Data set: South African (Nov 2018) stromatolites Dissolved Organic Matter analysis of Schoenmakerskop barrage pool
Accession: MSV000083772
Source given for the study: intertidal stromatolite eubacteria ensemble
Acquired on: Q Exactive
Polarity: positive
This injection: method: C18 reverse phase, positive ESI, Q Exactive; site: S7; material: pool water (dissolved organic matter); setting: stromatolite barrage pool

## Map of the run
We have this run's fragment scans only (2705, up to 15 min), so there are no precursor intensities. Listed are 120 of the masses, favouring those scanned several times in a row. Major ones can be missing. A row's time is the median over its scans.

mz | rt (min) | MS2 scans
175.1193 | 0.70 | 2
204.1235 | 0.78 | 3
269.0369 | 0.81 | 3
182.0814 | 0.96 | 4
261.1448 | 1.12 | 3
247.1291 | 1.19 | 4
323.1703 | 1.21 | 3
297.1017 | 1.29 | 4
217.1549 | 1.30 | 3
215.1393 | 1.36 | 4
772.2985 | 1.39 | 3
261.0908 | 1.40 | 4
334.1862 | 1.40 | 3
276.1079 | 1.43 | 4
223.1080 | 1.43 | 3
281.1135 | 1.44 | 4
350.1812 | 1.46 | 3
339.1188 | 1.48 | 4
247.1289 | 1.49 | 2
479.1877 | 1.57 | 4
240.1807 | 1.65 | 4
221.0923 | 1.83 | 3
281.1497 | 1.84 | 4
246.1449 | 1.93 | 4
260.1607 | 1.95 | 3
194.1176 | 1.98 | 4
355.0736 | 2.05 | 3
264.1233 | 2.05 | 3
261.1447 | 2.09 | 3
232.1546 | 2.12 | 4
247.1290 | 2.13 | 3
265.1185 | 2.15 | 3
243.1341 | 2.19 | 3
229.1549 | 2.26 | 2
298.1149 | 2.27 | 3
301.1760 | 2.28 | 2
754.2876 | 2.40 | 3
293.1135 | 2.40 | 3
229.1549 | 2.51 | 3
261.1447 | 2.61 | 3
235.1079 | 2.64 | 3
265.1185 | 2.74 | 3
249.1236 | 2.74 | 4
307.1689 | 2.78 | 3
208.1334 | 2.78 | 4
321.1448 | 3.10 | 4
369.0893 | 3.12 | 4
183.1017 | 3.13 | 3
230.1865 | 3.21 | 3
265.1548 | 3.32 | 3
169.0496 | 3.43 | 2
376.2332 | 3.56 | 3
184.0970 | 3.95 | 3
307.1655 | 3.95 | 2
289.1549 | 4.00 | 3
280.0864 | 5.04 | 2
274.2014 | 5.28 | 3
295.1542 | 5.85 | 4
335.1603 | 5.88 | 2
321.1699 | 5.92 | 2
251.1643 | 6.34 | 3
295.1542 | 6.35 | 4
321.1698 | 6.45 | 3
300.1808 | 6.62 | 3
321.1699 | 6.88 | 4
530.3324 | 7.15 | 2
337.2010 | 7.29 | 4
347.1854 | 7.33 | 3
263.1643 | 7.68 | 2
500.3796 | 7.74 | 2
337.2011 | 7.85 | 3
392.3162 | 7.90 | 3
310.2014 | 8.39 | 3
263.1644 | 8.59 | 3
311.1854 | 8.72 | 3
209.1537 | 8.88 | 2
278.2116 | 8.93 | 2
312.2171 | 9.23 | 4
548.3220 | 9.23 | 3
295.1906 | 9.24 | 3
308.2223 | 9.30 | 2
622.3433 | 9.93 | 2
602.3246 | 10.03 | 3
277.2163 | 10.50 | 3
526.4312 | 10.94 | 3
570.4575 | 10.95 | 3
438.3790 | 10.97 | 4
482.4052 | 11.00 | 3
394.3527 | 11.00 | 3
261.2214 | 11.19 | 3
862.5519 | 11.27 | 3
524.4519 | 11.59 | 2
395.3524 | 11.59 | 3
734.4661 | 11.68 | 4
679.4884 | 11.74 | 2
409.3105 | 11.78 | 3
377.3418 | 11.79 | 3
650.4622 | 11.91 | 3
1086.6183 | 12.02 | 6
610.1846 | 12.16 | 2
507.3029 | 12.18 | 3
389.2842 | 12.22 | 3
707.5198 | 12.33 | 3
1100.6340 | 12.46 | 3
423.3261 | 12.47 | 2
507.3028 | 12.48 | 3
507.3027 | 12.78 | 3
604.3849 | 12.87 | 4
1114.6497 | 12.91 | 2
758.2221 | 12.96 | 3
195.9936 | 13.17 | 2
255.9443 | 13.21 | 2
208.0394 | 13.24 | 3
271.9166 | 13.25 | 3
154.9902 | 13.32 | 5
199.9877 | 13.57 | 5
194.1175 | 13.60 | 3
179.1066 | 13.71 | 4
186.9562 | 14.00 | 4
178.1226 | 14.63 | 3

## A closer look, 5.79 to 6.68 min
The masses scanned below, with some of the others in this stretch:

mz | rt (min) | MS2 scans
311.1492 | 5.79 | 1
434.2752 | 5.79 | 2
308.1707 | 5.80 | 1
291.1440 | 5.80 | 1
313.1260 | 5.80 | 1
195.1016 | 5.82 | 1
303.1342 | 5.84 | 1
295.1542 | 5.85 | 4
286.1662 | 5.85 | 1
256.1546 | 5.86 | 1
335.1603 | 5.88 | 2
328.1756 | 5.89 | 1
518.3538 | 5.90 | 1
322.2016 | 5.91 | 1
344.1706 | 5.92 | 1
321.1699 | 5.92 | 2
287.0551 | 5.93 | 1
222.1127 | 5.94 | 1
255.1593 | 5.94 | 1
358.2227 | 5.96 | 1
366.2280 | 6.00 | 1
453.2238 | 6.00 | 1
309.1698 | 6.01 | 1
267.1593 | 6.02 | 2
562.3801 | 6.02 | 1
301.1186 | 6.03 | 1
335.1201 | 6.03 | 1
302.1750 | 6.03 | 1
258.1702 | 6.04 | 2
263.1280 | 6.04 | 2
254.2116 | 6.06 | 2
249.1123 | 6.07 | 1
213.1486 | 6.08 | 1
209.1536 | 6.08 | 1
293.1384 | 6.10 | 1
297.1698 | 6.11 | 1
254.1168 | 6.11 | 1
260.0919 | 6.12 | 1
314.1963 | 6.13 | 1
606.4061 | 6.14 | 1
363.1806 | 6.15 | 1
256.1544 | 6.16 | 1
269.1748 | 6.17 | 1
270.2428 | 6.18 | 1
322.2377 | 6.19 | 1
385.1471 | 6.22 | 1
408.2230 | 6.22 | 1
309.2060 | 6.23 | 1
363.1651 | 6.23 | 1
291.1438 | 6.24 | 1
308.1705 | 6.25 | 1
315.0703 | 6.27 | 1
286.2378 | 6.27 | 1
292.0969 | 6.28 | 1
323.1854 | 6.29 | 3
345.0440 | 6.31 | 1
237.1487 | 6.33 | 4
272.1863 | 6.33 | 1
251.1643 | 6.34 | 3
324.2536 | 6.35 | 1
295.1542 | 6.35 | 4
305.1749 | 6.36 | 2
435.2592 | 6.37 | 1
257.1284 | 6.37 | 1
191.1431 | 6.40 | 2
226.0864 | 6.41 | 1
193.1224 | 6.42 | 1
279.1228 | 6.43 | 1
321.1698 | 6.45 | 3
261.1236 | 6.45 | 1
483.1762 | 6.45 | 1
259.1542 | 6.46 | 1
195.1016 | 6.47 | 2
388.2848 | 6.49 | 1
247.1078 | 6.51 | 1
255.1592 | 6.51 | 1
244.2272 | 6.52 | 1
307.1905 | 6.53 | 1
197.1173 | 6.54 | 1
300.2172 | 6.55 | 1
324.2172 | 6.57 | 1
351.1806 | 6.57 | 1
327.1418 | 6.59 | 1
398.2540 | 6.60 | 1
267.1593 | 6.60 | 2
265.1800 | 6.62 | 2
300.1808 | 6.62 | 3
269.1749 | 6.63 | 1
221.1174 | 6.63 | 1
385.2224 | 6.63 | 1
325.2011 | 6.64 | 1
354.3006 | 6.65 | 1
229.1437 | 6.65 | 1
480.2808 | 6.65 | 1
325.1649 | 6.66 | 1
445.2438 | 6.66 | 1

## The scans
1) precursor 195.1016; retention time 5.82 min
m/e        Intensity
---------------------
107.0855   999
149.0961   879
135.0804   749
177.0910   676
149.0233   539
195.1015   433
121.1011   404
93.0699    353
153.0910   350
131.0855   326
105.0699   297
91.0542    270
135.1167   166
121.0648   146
Level 3: related to the [M+H]+ ion of Terrecyclic Acid, C=C1C(=O)CC2C3CCC(C(=O)O)C12CC3(C)C, with -C4H6 (-54.0470 Da). Formula C11H14O3, [M+H]+. The formula is firmer than the structure.
Assigned peaks: 91.0542: C7H7+; 93.0699: C7H9+; 105.0699: C8H9+ (loss of C3H6O3); 107.0855: C8H11+ (loss of C3H4O3); 121.0648: C8H9O+ (loss of C3H6O2); 131.0855: C10H11+ (loss of CH2O2 + H2O); 135.0804: C9H11O+ (loss of C2H4O2); 149.0961: C10H13O+ (loss of CH2O2); 153.0910: C9H13O2+ (loss of C2H2O); 177.0910: C11H13O2+ (loss of H2O); 195.1015: precursor

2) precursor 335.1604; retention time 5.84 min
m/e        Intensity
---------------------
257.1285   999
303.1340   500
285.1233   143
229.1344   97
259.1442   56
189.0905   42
Likely formula C17H22N2O5 ([M+H]+, ion C17H23N2O5+).
Assigned peaks: 189.0905: C12H13O2+; 229.1344: C14H17N2O+; 257.1285: C15H17N2O2+ (loss of C2H6O3); 259.1442: C15H19N2O2+ (loss of C2H4O3); 285.1233: C16H17N2O3+; 303.1340: C16H19N2O4+ (loss of CH4O)

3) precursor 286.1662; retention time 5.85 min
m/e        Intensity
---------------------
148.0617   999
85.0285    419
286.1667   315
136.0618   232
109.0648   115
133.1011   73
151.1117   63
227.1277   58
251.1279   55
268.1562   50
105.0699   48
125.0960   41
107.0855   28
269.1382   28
Lipid: CAR 7:2;O (C14H23NO5, [M+H]+).
Assigned peaks: 85.0285: C4H5O2+; 105.0699: C8H9+; 109.0648: C7H9O+; 125.0960: C8H13O+; 151.1117: C10H15O+; 227.1277: C12H19O4+ (loss of C2H5NO); 251.1279: C14H19O4+ (loss of H2O + NH3); 286.1667: precursor

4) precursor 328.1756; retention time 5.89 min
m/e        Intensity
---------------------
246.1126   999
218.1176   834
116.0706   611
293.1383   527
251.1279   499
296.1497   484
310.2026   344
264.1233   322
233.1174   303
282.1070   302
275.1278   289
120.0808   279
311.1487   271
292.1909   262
Composition C16H26NO6+; not identified further.
Assigned peaks: 218.1176: C13H16NO2+; 233.1174: C14H17O3+; 246.1126: C14H16NO3+; 251.1279: C14H19O4+ (loss of C2H7NO2); 264.1233: C14H18NO4+; 275.1278: C16H19O4+ (loss of 2 H2O + NH3); 293.1383: C16H21O5+ (loss of H2O + NH3); 296.1497: C15H22NO5+ (loss of CH4O); 311.1487: C16H23O6+ (loss of NH3)

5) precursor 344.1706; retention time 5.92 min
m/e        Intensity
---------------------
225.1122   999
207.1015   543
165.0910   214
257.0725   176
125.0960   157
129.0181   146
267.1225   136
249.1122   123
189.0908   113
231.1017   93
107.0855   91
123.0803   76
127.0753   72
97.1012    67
Likely formula C16H22O7 ([M+NH4]+, ion C16H26NO7+).
Assigned peaks: 97.1012: C7H13+; 107.0855: C8H11+; 125.0960: C8H13O+; 127.0753: C7H11O2+; 129.0181: C5H5O4+; 165.0910: C10H13O2+; 189.0908: C12H13O2+; 207.1015: C12H15O3+; 225.1122: C12H17O4+; 231.1017: C14H15O3+; 249.1122: C14H17O4+; 267.1225: C14H19O5+ (loss of C2H7NO2)

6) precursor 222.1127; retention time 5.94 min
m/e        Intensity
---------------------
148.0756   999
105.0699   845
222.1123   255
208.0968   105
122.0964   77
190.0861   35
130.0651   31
Likely formula C12H15NO3 ([M+H]+, ion C12H16NO3+). Likely class: Fatty Acyls.
Assigned peaks: 105.0699: C8H9+; 122.0964: C8H12N+; 148.0756: C9H10NO+ (loss of C3H6O2); 208.0968: C11H14NO3+ (loss of CH2); 222.1123: precursor
Candidates for C12H15NO3 [M+H]+, with the chance of each: methyl 3-oxo-3-(2-phenylethylamino)propanoate, COC(=O)CC(=O)NCCc1ccccc1 (0.18); O=C(O)CCC(=O)NCCc1ccccc1 (0.04); other (0.78)

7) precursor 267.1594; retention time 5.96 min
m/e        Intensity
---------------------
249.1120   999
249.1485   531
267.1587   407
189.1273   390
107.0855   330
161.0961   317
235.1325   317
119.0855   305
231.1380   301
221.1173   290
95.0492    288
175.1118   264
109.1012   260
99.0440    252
Composition C15H23O4+; not identified further.
Assigned peaks: 95.0492: C6H7O+; 99.0440: C5H7O2+; 107.0855: C8H11+; 109.1012: C8H13+; 119.0855: C9H11+; 161.0961: C11H13O+; 175.1118: C12H15O+ (loss of C3H8O3); 189.1273: C13H17O+ (loss of C2H6O3); 221.1173: C13H17O3+ (loss of C2H6O); 231.1380: C15H19O2+ (loss of 2 H2O); 235.1325: C14H19O3+ (loss of CH4O); 249.1485: C15H21O3+ (loss of H2O); 267.1587: precursor

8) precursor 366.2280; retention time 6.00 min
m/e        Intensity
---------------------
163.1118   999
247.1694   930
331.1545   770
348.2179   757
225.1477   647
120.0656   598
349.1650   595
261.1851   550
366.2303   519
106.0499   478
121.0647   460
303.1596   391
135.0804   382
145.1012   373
Mass differences fit H2O to 348.2179. Low-mass fragments fit 163.1118 C11H15O+, 135.0804 C9H11O+, 121.0647 C8H9O+, 120.0656 C4H10NO3+, 106.0499 C3H8NO3+.

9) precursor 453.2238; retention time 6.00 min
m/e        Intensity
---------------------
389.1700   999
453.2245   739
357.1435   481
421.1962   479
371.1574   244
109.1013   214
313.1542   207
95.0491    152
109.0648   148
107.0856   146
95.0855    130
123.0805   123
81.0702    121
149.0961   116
Mass differences fit CH4O to 421.1962. Tentative formulas, best first: C22H33N2O8+, score 0.54. Under C22H33N2O8+: peaks explained: 421.1962 C21H29N2O7+, 389.1700 C20H25N2O6+, 357.1435 C19H21N2O5+, 149.0961 C10H13O+, 109.1013 C8H13+, 109.0648 C7H9O+, 107.0856 C8H11+, 95.0855 C7H11+, 95.0491 C6H7O+, 81.0702 C6H9+.

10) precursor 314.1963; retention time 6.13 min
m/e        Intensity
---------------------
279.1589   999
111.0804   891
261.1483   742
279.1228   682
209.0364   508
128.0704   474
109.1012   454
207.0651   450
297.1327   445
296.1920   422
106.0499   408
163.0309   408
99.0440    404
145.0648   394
Ion formula probably C16H28NO5+.
Assigned peaks: 99.0440: C5H7O2+; 109.1012: C8H13+; 111.0804: C7H11O+; 145.0648: C10H9O+; 261.1483: C16H21O3+ (loss of 2 H2O + NH3); 279.1589: C16H23O4+ (loss of H2O + NH3)

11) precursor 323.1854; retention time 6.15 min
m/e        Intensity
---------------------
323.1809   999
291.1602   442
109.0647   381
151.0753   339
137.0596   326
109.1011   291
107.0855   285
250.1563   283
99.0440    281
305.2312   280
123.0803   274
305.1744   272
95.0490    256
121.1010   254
Composition C18H27O5+; not identified further.
Assigned peaks: 95.0490: C6H7O+; 99.0440: C5H7O2+; 107.0855: C8H11+; 109.0647: C7H9O+; 109.1011: C8H13+; 137.0596: C8H9O2+; 151.0753: C9H11O2+; 250.1563: C15H22O3+•; 305.1744: C18H25O4+ (loss of H2O)

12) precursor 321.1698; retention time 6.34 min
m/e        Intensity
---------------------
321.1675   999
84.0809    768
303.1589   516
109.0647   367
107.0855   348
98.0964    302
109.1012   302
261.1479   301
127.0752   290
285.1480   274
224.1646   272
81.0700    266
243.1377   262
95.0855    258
Mass differences fit H2O to 303.1589, 2 H2O to 285.1480, C2H4O2 to 261.1479. Low-mass fragments fit 127.0752 C7H11O2+, 109.1012 C8H13+, 109.0647 C7H9O+, 107.0855 C8H11+, 98.0964 C6H12N+, 95.0855 C7H11+, 84.0809 C5H10N+, 81.0700 C6H9+.

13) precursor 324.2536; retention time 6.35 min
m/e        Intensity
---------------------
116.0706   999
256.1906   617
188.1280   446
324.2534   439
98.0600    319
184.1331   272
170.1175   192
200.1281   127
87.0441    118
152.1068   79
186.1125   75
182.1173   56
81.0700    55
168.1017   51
Ion formula probably C19H34NO3+.
Assigned peaks: 81.0700: C6H9+; 87.0441: C4H7O2+; 98.0600: C5H8NO+; 116.0706: C5H10NO2+; 152.1068: C9H14NO+; 168.1017: C9H14NO2+; 170.1175: C9H16NO2+; 182.1173: C10H16NO2+; 184.1331: C10H18NO2+; 186.1125: C9H16NO3+; 188.1280: C9H18NO3+; 200.1281: C10H18NO3+; 256.1906: C14H26NO3+ (loss of C5H8); 324.2534: precursor

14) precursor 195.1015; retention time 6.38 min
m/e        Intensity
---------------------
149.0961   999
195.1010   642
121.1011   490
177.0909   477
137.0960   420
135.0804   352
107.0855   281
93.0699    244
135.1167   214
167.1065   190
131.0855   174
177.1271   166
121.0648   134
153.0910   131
Level 3: related to the [M+H]+ ion of Terrecyclic Acid, C=C1C(=O)CC2C3CCC(C(=O)O)C12CC3(C)C, with -C4H6 (-54.0470 Da). So [M+H]+ of C11H14O3. The scaffold is a hypothesis.
Assigned peaks: 93.0699: C7H9+; 107.0855: C8H11+ (loss of C3H4O3); 121.0648: C8H9O+ (loss of C3H6O2); 131.0855: C10H11+ (loss of CH2O2 + H2O); 135.0804: C9H11O+ (loss of C2H4O2); 149.0961: C10H13O+ (loss of CH2O2); 153.0910: C9H13O2+ (loss of C2H2O); 167.1065: C10H15O2+ (loss of CO); 177.0909: C11H13O2+ (loss of H2O); 195.1010: precursor

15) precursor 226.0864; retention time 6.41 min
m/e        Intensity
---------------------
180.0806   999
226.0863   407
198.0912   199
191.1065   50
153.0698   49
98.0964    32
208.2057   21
Likely formula C14H11NO2 ([M+H]+, ion C14H12NO2+).
Assigned peaks: 153.0698: C12H9+ (loss of C2H3NO2); 180.0806: C13H10N+ (loss of CH2O2); 198.0912: C13H12NO+ (loss of CO); 226.0863: precursor
Candidates for C14H11NO2 [M+H]+, with the chance of each: 6-[(E)-2-phenylethenyl]pyridine-2-carboxylic acid, O=C(O)c1cccc(C=Cc2ccccc2)n1 (0.43); 5-[(E)-2-phenylethenyl]pyridine-2-carboxylic acid, O=C(O)c1ccc(C=Cc2ccccc2)cn1 (0.05); other (0.52)

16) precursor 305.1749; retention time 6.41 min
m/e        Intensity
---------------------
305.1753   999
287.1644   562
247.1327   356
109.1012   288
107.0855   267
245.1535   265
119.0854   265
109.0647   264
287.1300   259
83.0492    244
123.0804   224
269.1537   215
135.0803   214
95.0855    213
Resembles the [M+H-2H2O]+ spectrum of Dihydroartemisinin (CC1CCC2C(C)C(O)OC3OC4(C)CCC1C32OO4, m/z 249.1485); the precursor differs by +C3H4O. That gives C18H25O4+. The scaffold is a hypothesis.
Assigned peaks: 83.0492: C5H7O+; 95.0855: C7H11+; 107.0855: C8H11+; 109.0647: C7H9O+; 119.0854: C9H11+; 135.0803: C9H11O+; 245.1535: C16H21O2+ (loss of C2H4O2); 247.1327: C15H19O3+ (loss of C3H6O); 269.1537: C18H21O2+ (loss of 2 H2O); 287.1644: C18H23O3+ (loss of H2O); 305.1753: precursor

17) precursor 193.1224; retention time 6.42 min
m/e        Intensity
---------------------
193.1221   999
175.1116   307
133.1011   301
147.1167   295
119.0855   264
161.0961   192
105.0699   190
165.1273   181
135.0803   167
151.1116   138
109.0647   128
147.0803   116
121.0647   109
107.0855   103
Composition C12H17O2+; not identified further.
Assigned peaks: 105.0699: C8H9+ (loss of C4H8O2); 107.0855: C8H11+ (loss of C4H6O2); 109.0647: C7H9O+ (loss of C5H8O); 119.0855: C9H11+ (loss of C3H6O2); 121.0647: C8H9O+ (loss of C4H8O); 135.0803: C9H11O+ (loss of C3H6O); 147.0803: C10H11O+ (loss of C2H6O); 147.1167: C11H15+ (loss of CH2O2); 151.1116: C10H15O+ (loss of C2H2O); 161.0961: C11H13O+ (loss of CH4O); 165.1273: C11H17O+ (loss of CO); 175.1116: C12H15O+ (loss of H2O); 193.1221: precursor

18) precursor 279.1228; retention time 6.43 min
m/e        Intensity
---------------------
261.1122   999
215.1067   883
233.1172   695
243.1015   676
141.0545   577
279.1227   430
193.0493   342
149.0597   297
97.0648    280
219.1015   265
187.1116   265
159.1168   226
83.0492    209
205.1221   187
Level 3: related to the [M+H]+ ion of a known compound, CC(C(=O)O)=C1CCC2(C)CCC(=O)C(C)C2C1=O, with +O -H2 (+13.9793 Da). Ion C15H19O5+, neutral C15H18O5. The link is tentative.
Assigned peaks: 83.0492: C5H7O+; 97.0648: C6H9O+; 149.0597: C9H9O2+; 159.1168: C12H15+; 187.1116: C13H15O+ (loss of C2H4O4); 205.1221: C13H17O2+ (loss of C2H2O3); 215.1067: C14H15O2+ (loss of CH2O2 + H2O); 219.1015: C13H15O3+ (loss of C2H4O2); 233.1172: C14H17O3+ (loss of CH2O2); 243.1015: C15H15O3+ (loss of 2 H2O); 261.1122: C15H17O4+ (loss of H2O); 279.1227: precursor

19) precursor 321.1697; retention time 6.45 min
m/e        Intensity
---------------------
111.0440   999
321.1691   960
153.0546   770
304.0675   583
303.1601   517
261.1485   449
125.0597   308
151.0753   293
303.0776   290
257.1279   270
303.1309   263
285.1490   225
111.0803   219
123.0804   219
Composition C18H25O5+; not identified further.
Assigned peaks: 111.0440: C6H7O2+; 111.0803: C7H11O+; 125.0597: C7H9O2+; 151.0753: C9H11O2+; 153.0546: C8H9O3+; 261.1485: C16H21O3+ (loss of C2H4O2); 285.1490: C18H21O3+ (loss of 2 H2O); 303.1601: C18H23O4+ (loss of H2O); 321.1691: precursor

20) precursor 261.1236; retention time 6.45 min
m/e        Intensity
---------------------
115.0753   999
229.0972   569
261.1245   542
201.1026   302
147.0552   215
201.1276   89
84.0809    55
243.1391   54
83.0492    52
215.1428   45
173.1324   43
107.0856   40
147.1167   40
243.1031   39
Likely formula C14H16N2O3 ([M+H]+, ion C14H17N2O3+).
Assigned peaks: 83.0492: C5H7O+; 84.0809: C5H10N+; 107.0856: C8H11+; 115.0753: C6H11O2+; 147.0552: C8H7N2O+; 173.1324: C13H17+ (loss of CN2O3); 201.1026: C12H13N2O+ (loss of C2H4O2); 229.0972: C13H13N2O2+ (loss of CH4O); 261.1245: precursor
Candidates for C14H16N2O3 [M+H]+, with the chance of each: COC(=O)CCCCn1cnc2ccccc2c1=O (in silico) (0.13); other (0.87)

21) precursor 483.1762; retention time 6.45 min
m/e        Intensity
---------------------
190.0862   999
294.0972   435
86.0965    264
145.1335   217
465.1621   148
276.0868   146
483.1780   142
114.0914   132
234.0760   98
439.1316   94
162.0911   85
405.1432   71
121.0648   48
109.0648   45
Likely formula C25H26N2O8 ([M+H]+, ion C25H27N2O8+).
Assigned peaks: 86.0965: C5H12N+; 109.0648: C7H9O+; 114.0914: C6H12NO+; 121.0648: C8H9O+; 145.1335: C7H17N2O+; 162.0911: C10H12NO+; 190.0862: C11H12NO2+; 234.0760: C12H12NO4+; 276.0868: C14H14NO5+; 294.0972: C14H16NO6+; 405.1432: C23H21N2O5+ (loss of C2H6O3); 483.1780: precursor

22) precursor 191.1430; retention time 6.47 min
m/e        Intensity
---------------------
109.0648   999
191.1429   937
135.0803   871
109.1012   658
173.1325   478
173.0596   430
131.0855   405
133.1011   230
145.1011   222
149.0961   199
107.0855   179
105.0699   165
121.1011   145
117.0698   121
Composition C13H19O+; not identified further.
Assigned peaks: 105.0699: C8H9+ (loss of C5H10O); 107.0855: C8H11+ (loss of C5H8O); 109.0648: C7H9O+ (loss of C6H10); 109.1012: C8H13+ (loss of C5H6O); 117.0698: C9H9+ (loss of C4H10O); 131.0855: C10H11+ (loss of C3H8O); 135.0803: C9H11O+ (loss of C4H8); 149.0961: C10H13O+ (loss of C3H6); 173.1325: C13H17+ (loss of H2O); 191.1429: precursor

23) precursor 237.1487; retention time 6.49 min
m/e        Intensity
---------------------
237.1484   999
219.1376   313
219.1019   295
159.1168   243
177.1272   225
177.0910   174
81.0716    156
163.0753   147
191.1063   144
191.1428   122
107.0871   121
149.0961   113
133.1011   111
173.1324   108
Likely formula C14H20O3 ([M+H]+, ion C14H21O3+).
Assigned peaks: 149.0961: C10H13O+ (loss of C4H8O2); 159.1168: C12H15+ (loss of C2H6O3); 163.0753: C10H11O2+ (loss of C4H10O); 173.1324: C13H17+ (loss of CH2O2 + H2O); 177.0910: C11H13O2+ (loss of C3H8O); 177.1272: C12H17O+ (loss of C2H4O2); 191.1063: C12H15O2+ (loss of C2H6O); 191.1428: C13H19O+ (loss of CH2O2); 219.1376: C14H19O2+ (loss of H2O); 237.1484: precursor

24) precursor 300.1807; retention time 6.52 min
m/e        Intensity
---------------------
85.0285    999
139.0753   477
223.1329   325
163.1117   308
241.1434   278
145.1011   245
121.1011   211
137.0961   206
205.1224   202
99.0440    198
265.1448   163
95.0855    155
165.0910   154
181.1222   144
Composition C15H26NO5+; not identified further.
Assigned peaks: 85.0285: C4H5O2+; 95.0855: C7H11+; 99.0440: C5H7O2+; 137.0961: C9H13O+; 139.0753: C8H11O2+; 163.1117: C11H15O+; 165.0910: C10H13O2+; 181.1222: C11H17O2+; 205.1224: C13H17O2+; 223.1329: C13H19O3+ (loss of C2H7NO2); 241.1434: C13H21O4+ (loss of C2H5NO)

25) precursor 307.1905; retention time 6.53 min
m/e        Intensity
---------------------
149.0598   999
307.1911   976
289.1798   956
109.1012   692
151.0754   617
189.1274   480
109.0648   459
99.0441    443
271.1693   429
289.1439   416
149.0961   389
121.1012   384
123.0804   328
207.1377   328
Composition C18H27O4+; not identified further.
Assigned peaks: 99.0441: C5H7O2+; 109.0648: C7H9O+; 109.1012: C8H13+; 149.0598: C9H9O2+; 149.0961: C10H13O+; 151.0754: C9H11O2+; 189.1274: C13H17O+; 207.1377: C13H19O2+; 271.1693: C18H23O2+ (loss of 2 H2O); 289.1798: C18H25O3+ (loss of H2O); 307.1911: precursor

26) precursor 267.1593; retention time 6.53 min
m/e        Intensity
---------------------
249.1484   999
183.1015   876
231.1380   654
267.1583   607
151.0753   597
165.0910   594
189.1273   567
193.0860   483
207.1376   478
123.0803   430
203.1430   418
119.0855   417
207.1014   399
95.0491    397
Composition C15H23O4+; not identified further.
Assigned peaks: 95.0491: C6H7O+; 119.0855: C9H11+; 151.0753: C9H11O2+; 165.0910: C10H13O2+; 183.1015: C10H15O3+ (loss of C5H8O); 189.1273: C13H17O+ (loss of C2H6O3); 193.0860: C11H13O3+ (loss of C4H10O); 203.1430: C14H19O+ (loss of CH2O2 + H2O); 207.1014: C12H15O3+ (loss of C3H8O); 207.1376: C13H19O2+ (loss of C2H4O2); 231.1380: C15H19O2+ (loss of 2 H2O); 249.1484: C15H21O3+ (loss of H2O); 267.1583: precursor

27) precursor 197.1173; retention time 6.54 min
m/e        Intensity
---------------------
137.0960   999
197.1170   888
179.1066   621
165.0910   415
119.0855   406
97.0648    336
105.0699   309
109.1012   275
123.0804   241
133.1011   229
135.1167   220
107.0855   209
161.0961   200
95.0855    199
Composition C11H17O3+; not identified further.
Assigned peaks: 95.0855: C7H11+; 97.0648: C6H9O+; 105.0699: C8H9+ (loss of C3H8O3); 107.0855: C8H11+ (loss of C3H6O3); 109.1012: C8H13+ (loss of C3H4O3); 119.0855: C9H11+ (loss of C2H6O3); 135.1167: C10H15+ (loss of CH2O3); 137.0960: C9H13O+ (loss of C2H4O2); 161.0961: C11H13O+ (loss of 2 H2O); 165.0910: C10H13O2+ (loss of CH4O); 179.1066: C11H15O2+ (loss of H2O); 197.1170: precursor

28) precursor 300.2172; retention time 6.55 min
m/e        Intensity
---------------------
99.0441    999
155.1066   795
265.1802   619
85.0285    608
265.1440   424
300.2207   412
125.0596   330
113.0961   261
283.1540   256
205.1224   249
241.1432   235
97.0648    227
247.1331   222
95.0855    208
Composition C16H30NO4+; not identified further.
Assigned peaks: 85.0285: C4H5O2+; 95.0855: C7H11+; 97.0648: C6H9O+; 99.0441: C5H7O2+; 113.0961: C7H13O+; 125.0596: C7H9O2+; 155.1066: C9H15O2+; 205.1224: C13H17O2+; 241.1432: C13H21O4+ (loss of C3H9N); 265.1802: C16H25O3+ (loss of H2O + NH3)

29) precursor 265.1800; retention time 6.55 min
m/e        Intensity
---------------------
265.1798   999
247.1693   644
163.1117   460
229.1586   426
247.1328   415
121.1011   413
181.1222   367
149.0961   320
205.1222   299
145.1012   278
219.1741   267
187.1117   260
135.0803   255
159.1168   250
Composition C16H25O3+; not identified further.
Assigned peaks: 135.0803: C9H11O+; 149.0961: C10H13O+; 159.1168: C12H15+; 163.1117: C11H15O+; 181.1222: C11H17O2+ (loss of C5H8O); 187.1117: C13H15O+; 205.1222: C13H17O2+ (loss of C3H8O); 219.1741: C15H23O+ (loss of CH2O2); 229.1586: C16H21O+ (loss of 2 H2O); 247.1693: C16H23O2+ (loss of H2O); 265.1798: precursor

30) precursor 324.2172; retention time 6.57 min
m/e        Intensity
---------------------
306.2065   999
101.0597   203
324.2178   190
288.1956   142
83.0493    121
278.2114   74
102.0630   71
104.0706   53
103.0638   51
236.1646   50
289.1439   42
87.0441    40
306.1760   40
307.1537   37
Composition C18H30NO4+; not identified further.
Assigned peaks: 83.0493: C5H7O+; 101.0597: C5H9O2+; 104.0706: C4H10NO2+; 236.1646: C14H22NO2+ (loss of C4H8O2); 278.2114: C17H28NO2+ (loss of CH2O2); 288.1956: C18H26NO2+ (loss of 2 H2O); 306.2065: C18H28NO3+ (loss of H2O); 324.2178: precursor

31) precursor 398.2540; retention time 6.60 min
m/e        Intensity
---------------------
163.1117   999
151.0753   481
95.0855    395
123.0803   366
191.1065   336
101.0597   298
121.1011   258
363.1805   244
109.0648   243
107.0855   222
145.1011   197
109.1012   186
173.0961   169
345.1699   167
Likely formula C21H32O6 ([M+NH4]+, ion C21H36NO6+).
Assigned peaks: 95.0855: C7H11+; 101.0597: C5H9O2+; 107.0855: C8H11+; 109.0648: C7H9O+; 109.1012: C8H13+; 151.0753: C9H11O2+; 163.1117: C11H15O+; 173.0961: C12H13O+; 191.1065: C12H15O2+

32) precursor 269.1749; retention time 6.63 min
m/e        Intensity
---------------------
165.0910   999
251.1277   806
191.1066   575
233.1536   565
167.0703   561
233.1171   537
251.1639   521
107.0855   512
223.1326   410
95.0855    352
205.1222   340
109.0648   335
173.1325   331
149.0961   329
Composition C15H25O4+; not identified further.
Assigned peaks: 95.0855: C7H11+; 107.0855: C8H11+; 109.0648: C7H9O+; 149.0961: C10H13O+; 165.0910: C10H13O2+; 167.0703: C9H11O3+; 173.1325: C13H17+; 191.1066: C12H15O2+; 205.1222: C13H17O2+; 223.1326: C13H19O3+ (loss of C2H6O); 233.1536: C15H21O2+ (loss of 2 H2O); 251.1639: C15H23O3+ (loss of H2O)

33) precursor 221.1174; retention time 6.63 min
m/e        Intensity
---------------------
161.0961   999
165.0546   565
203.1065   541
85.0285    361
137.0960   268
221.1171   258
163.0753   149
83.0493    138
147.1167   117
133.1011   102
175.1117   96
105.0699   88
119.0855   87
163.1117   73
Composition C13H17O3+; not identified further.
Assigned peaks: 83.0493: C5H7O+; 85.0285: C4H5O2+; 105.0699: C8H9+; 119.0855: C9H11+; 137.0960: C9H13O+ (loss of C4H4O2); 147.1167: C11H15+ (loss of C2H2O3); 161.0961: C11H13O+ (loss of C2H4O2); 163.0753: C10H11O2+ (loss of C3H6O); 163.1117: C11H15O+ (loss of C2H2O2); 165.0546: C9H9O3+ (loss of C4H8); 175.1117: C12H15O+ (loss of CH2O2); 203.1065: C13H15O2+ (loss of H2O); 221.1171: precursor

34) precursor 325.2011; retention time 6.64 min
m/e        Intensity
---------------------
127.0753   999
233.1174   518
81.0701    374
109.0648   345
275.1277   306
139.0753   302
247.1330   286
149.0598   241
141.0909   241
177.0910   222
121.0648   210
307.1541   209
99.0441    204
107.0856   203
Composition C18H29O5+; not identified further.
Assigned peaks: 81.0701: C6H9+; 99.0441: C5H7O2+; 107.0856: C8H11+; 109.0648: C7H9O+; 121.0648: C8H9O+; 127.0753: C7H11O2+; 139.0753: C8H11O2+; 141.0909: C8H13O2+; 149.0598: C9H9O2+; 177.0910: C11H13O2+; 247.1330: C15H19O3+

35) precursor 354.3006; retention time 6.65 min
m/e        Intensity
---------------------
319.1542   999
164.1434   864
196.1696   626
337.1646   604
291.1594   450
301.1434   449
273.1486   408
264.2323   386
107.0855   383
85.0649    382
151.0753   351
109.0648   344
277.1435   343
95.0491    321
Ion formula probably C21H40NO3+.
Assigned peaks: 85.0649: C5H9O+; 95.0491: C6H7O+; 107.0855: C8H11+; 109.0648: C7H9O+; 151.0753: C9H11O2+; 164.1434: C11H18N+; 196.1696: C12H22NO+; 264.2323: C17H30NO+ (loss of C4H10O2)

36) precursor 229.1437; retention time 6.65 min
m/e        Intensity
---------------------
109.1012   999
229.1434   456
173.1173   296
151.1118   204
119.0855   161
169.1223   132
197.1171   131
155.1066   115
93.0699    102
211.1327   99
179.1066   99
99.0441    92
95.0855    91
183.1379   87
Likely formula C12H20O4 ([M+H]+, ion C12H21O4+).
Assigned peaks: 93.0699: C7H9+; 95.0855: C7H11+; 99.0441: C5H7O2+; 109.1012: C8H13+; 119.0855: C9H11+; 151.1118: C10H15O+ (loss of C2H6O3); 155.1066: C9H15O2+ (loss of C3H6O2); 169.1223: C10H17O2+ (loss of C2H4O2); 173.1173: C9H17O3+ (loss of C3H4O); 179.1066: C11H15O2+; 183.1379: C11H19O2+ (loss of CH2O2); 197.1171: C11H17O3+ (loss of CH4O); 211.1327: C12H19O3+ (loss of H2O); 229.1434: precursor

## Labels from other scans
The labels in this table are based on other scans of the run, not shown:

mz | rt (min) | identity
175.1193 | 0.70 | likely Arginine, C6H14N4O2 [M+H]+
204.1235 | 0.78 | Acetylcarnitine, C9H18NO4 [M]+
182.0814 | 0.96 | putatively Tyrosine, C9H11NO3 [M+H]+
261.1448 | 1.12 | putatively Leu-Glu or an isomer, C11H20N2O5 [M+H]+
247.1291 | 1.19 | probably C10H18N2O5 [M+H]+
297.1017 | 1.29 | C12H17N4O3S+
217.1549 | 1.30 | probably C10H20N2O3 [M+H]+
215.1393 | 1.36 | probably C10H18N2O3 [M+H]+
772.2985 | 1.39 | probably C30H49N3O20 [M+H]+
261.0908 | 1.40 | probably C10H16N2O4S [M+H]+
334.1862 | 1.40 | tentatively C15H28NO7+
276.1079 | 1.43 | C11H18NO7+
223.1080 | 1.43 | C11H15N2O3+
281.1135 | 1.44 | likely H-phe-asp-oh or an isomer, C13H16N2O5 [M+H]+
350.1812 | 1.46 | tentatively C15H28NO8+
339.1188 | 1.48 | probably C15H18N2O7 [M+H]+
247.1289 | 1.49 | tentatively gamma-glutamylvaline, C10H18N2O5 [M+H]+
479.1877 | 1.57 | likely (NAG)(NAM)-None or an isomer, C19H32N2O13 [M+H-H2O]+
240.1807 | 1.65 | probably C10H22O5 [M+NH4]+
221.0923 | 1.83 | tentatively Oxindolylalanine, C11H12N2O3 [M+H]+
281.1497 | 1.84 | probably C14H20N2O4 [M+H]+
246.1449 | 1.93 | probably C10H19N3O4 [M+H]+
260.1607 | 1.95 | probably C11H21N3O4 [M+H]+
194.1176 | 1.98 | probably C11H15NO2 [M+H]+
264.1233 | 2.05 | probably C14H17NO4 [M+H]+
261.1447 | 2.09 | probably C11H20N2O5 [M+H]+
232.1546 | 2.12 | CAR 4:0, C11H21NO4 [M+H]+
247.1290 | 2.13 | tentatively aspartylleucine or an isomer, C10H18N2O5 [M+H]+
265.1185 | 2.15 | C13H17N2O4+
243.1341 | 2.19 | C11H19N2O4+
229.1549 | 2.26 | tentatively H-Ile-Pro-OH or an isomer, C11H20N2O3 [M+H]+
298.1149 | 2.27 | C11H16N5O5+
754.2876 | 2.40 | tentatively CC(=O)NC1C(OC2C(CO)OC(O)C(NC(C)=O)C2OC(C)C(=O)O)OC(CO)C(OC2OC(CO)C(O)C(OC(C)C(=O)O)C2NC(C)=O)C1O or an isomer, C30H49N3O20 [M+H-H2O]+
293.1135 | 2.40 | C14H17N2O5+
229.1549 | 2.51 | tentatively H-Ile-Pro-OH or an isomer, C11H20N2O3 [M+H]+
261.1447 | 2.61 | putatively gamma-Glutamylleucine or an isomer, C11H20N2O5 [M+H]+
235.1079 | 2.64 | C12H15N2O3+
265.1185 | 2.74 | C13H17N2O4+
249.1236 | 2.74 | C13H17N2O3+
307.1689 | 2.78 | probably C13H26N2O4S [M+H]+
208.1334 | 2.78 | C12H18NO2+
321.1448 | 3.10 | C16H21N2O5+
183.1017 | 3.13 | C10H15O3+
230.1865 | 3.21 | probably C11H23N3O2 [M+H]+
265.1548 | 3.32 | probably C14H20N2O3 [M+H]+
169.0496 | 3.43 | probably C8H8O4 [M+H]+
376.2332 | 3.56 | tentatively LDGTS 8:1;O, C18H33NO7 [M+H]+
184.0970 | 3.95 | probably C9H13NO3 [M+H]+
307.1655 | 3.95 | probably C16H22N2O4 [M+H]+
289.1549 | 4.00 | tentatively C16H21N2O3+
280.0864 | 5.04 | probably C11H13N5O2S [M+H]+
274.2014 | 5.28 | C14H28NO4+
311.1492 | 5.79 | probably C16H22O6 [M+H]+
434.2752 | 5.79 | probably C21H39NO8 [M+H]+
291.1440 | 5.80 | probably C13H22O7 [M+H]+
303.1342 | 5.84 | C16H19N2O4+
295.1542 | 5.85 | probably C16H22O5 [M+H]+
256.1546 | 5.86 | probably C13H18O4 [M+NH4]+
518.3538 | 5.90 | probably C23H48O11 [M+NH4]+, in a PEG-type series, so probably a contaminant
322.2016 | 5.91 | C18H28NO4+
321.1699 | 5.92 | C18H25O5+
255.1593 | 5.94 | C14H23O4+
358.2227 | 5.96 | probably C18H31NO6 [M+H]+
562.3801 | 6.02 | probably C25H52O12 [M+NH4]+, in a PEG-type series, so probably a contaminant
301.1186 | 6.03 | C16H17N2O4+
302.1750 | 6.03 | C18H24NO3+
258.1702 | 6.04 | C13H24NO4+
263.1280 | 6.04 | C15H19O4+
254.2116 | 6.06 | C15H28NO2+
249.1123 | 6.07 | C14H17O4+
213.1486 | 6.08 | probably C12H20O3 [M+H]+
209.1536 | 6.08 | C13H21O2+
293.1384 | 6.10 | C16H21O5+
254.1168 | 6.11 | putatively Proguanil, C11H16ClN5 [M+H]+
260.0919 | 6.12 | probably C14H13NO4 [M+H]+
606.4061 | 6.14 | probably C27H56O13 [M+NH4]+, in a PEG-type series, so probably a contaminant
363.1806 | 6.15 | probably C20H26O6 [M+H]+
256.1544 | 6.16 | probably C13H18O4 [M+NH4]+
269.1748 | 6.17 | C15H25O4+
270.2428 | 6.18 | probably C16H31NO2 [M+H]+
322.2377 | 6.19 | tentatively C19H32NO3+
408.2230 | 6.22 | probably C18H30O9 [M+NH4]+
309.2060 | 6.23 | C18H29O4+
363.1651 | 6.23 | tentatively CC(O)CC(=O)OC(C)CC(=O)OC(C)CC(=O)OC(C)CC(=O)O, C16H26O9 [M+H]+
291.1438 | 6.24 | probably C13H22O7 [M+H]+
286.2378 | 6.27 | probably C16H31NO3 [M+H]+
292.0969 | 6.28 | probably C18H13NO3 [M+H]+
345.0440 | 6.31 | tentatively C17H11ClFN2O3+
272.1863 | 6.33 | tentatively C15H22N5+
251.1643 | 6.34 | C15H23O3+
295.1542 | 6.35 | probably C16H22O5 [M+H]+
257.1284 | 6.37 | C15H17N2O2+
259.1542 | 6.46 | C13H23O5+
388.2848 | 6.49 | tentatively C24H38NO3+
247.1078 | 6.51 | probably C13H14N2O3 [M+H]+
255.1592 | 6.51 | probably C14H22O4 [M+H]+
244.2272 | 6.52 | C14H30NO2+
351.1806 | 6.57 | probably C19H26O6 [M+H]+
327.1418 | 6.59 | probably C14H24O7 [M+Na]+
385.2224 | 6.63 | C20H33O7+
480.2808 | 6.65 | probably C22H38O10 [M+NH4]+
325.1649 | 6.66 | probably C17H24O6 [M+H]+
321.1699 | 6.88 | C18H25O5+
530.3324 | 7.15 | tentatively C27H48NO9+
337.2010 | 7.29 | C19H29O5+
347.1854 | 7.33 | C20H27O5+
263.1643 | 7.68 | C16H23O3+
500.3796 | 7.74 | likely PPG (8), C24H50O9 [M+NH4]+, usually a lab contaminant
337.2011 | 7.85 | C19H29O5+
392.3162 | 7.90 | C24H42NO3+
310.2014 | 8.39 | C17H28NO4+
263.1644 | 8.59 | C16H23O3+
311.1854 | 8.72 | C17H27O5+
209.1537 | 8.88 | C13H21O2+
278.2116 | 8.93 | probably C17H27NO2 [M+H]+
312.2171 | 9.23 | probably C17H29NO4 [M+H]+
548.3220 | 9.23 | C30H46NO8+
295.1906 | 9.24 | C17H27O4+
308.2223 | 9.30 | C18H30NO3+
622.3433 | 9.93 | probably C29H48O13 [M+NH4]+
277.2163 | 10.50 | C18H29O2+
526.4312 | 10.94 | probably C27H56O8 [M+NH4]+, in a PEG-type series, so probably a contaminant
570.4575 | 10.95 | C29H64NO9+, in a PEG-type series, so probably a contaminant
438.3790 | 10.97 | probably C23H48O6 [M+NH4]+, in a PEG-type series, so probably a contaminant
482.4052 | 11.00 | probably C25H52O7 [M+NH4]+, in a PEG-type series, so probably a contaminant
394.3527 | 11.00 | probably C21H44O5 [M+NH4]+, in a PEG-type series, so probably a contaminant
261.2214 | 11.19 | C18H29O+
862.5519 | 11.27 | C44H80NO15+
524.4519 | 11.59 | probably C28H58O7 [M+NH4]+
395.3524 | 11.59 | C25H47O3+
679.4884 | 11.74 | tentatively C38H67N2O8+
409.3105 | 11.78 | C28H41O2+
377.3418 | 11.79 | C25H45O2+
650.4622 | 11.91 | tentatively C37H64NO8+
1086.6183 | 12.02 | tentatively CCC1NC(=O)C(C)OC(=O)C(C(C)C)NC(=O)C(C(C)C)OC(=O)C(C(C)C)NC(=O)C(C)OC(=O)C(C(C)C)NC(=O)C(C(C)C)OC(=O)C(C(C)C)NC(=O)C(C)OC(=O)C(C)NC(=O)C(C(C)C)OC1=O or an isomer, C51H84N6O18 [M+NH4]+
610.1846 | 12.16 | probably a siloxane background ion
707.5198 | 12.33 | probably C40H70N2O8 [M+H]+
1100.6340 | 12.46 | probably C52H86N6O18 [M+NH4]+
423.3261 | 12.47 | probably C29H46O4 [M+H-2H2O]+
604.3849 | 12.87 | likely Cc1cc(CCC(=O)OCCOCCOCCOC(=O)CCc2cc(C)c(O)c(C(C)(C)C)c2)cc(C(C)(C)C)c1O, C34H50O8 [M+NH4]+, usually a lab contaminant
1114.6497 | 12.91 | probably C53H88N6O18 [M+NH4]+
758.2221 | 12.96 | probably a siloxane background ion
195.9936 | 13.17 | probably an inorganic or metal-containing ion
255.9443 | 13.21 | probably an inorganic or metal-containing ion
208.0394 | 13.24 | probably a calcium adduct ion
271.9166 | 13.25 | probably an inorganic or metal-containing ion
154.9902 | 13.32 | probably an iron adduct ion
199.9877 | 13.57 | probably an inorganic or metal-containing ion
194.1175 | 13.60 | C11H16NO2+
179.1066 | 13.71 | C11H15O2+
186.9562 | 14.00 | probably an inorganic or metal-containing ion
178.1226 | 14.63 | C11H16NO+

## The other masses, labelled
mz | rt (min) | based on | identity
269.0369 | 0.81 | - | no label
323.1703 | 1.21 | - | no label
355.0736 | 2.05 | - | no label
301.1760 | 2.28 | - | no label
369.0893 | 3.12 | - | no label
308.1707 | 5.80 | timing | probably [M+NH4]+ of the molecule that gives 291.1440 (C13H22O7)
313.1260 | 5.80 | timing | probably [M+Na]+ of the molecule that gives 291.1440 (C13H22O7)
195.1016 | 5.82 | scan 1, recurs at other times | probably C11H14O3 [M+H]+ (perhaps background, or a peak's tail)
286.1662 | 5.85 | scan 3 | CAR 7:2;O, C14H23NO5 [M+H]+
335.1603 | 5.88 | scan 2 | probably C17H22N2O5 [M+H]+
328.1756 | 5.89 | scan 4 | C16H26NO6+
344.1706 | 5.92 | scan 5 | probably C16H22O7 [M+NH4]+
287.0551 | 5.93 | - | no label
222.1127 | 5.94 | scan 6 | probably C12H15NO3 [M+H]+
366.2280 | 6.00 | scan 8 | no label
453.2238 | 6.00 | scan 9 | no label
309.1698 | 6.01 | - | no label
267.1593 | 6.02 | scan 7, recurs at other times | C15H23O4+ (perhaps background, or a peak's tail)
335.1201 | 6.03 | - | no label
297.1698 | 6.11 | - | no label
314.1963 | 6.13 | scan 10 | tentatively C16H28NO5+
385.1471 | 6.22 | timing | probably [M+Na]+ of the molecule that gives 363.1651 (C16H26O9)
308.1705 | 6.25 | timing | probably [M+NH4]+ of the molecule that gives 291.1438 (C13H22O7)
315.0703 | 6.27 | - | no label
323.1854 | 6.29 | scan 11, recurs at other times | C18H27O5+ (perhaps background, or a peak's tail)
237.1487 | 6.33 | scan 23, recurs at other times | probably C14H20O3 [M+H]+ (perhaps background, or a peak's tail)
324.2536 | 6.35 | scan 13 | tentatively C19H34NO3+
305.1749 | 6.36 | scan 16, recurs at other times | C18H25O4+ (perhaps background, or a peak's tail)
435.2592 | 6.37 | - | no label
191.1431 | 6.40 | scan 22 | C13H19O+
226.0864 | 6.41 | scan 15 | probably C14H11NO2 [M+H]+
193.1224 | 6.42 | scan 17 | C12H17O2+
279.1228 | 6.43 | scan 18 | probably C15H18O5 [M+H]+
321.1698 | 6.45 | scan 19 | C18H25O5+
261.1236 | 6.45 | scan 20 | probably C14H16N2O3 [M+H]+
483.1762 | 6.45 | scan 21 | probably C25H26N2O8 [M+H]+
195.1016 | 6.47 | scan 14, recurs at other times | probably C11H14O3 [M+H]+ (perhaps background, or a peak's tail)
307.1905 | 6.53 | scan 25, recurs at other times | C18H27O4+ (perhaps background, or a peak's tail)
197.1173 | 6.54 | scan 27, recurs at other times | C11H17O3+ (perhaps background, or a peak's tail)
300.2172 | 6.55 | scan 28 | C16H30NO4+
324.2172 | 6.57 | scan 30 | C18H30NO4+
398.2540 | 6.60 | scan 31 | probably C21H32O6 [M+NH4]+
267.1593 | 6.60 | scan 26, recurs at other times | C15H23O4+ (perhaps background, or a peak's tail)
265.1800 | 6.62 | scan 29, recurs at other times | C16H25O3+ (perhaps background, or a peak's tail)
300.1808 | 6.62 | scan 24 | C15H26NO5+
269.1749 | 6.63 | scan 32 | C15H25O4+
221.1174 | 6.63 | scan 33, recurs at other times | C13H17O3+ (perhaps background, or a peak's tail)
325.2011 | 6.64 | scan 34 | C18H29O5+
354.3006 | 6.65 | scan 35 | tentatively C21H40NO3+
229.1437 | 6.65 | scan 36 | probably C12H20O4 [M+H]+
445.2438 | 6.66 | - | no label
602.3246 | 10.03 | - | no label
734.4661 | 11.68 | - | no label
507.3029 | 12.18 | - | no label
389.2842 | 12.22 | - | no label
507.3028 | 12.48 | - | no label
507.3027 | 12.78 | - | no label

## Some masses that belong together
- At 5.80 min, 3 masses probably come from one molecule, C13H22O7: 291.1440 [M+H]+, 313.1260 [M+Na]+ and 308.1707 [M+NH4]+.
- At 6.23 min, 2 masses probably come from one molecule, tentatively CC(O)CC(=O)OC(C)CC(=O)OC(C)CC(=O)OC(C)CC(=O)O (C16H26O9): 363.1651 [M+H]+ and 385.1471 [M+Na]+.
- At 6.24 min, 2 masses probably come from one molecule, C13H22O7: 291.1438 [M+H]+ and 308.1705 [M+NH4]+.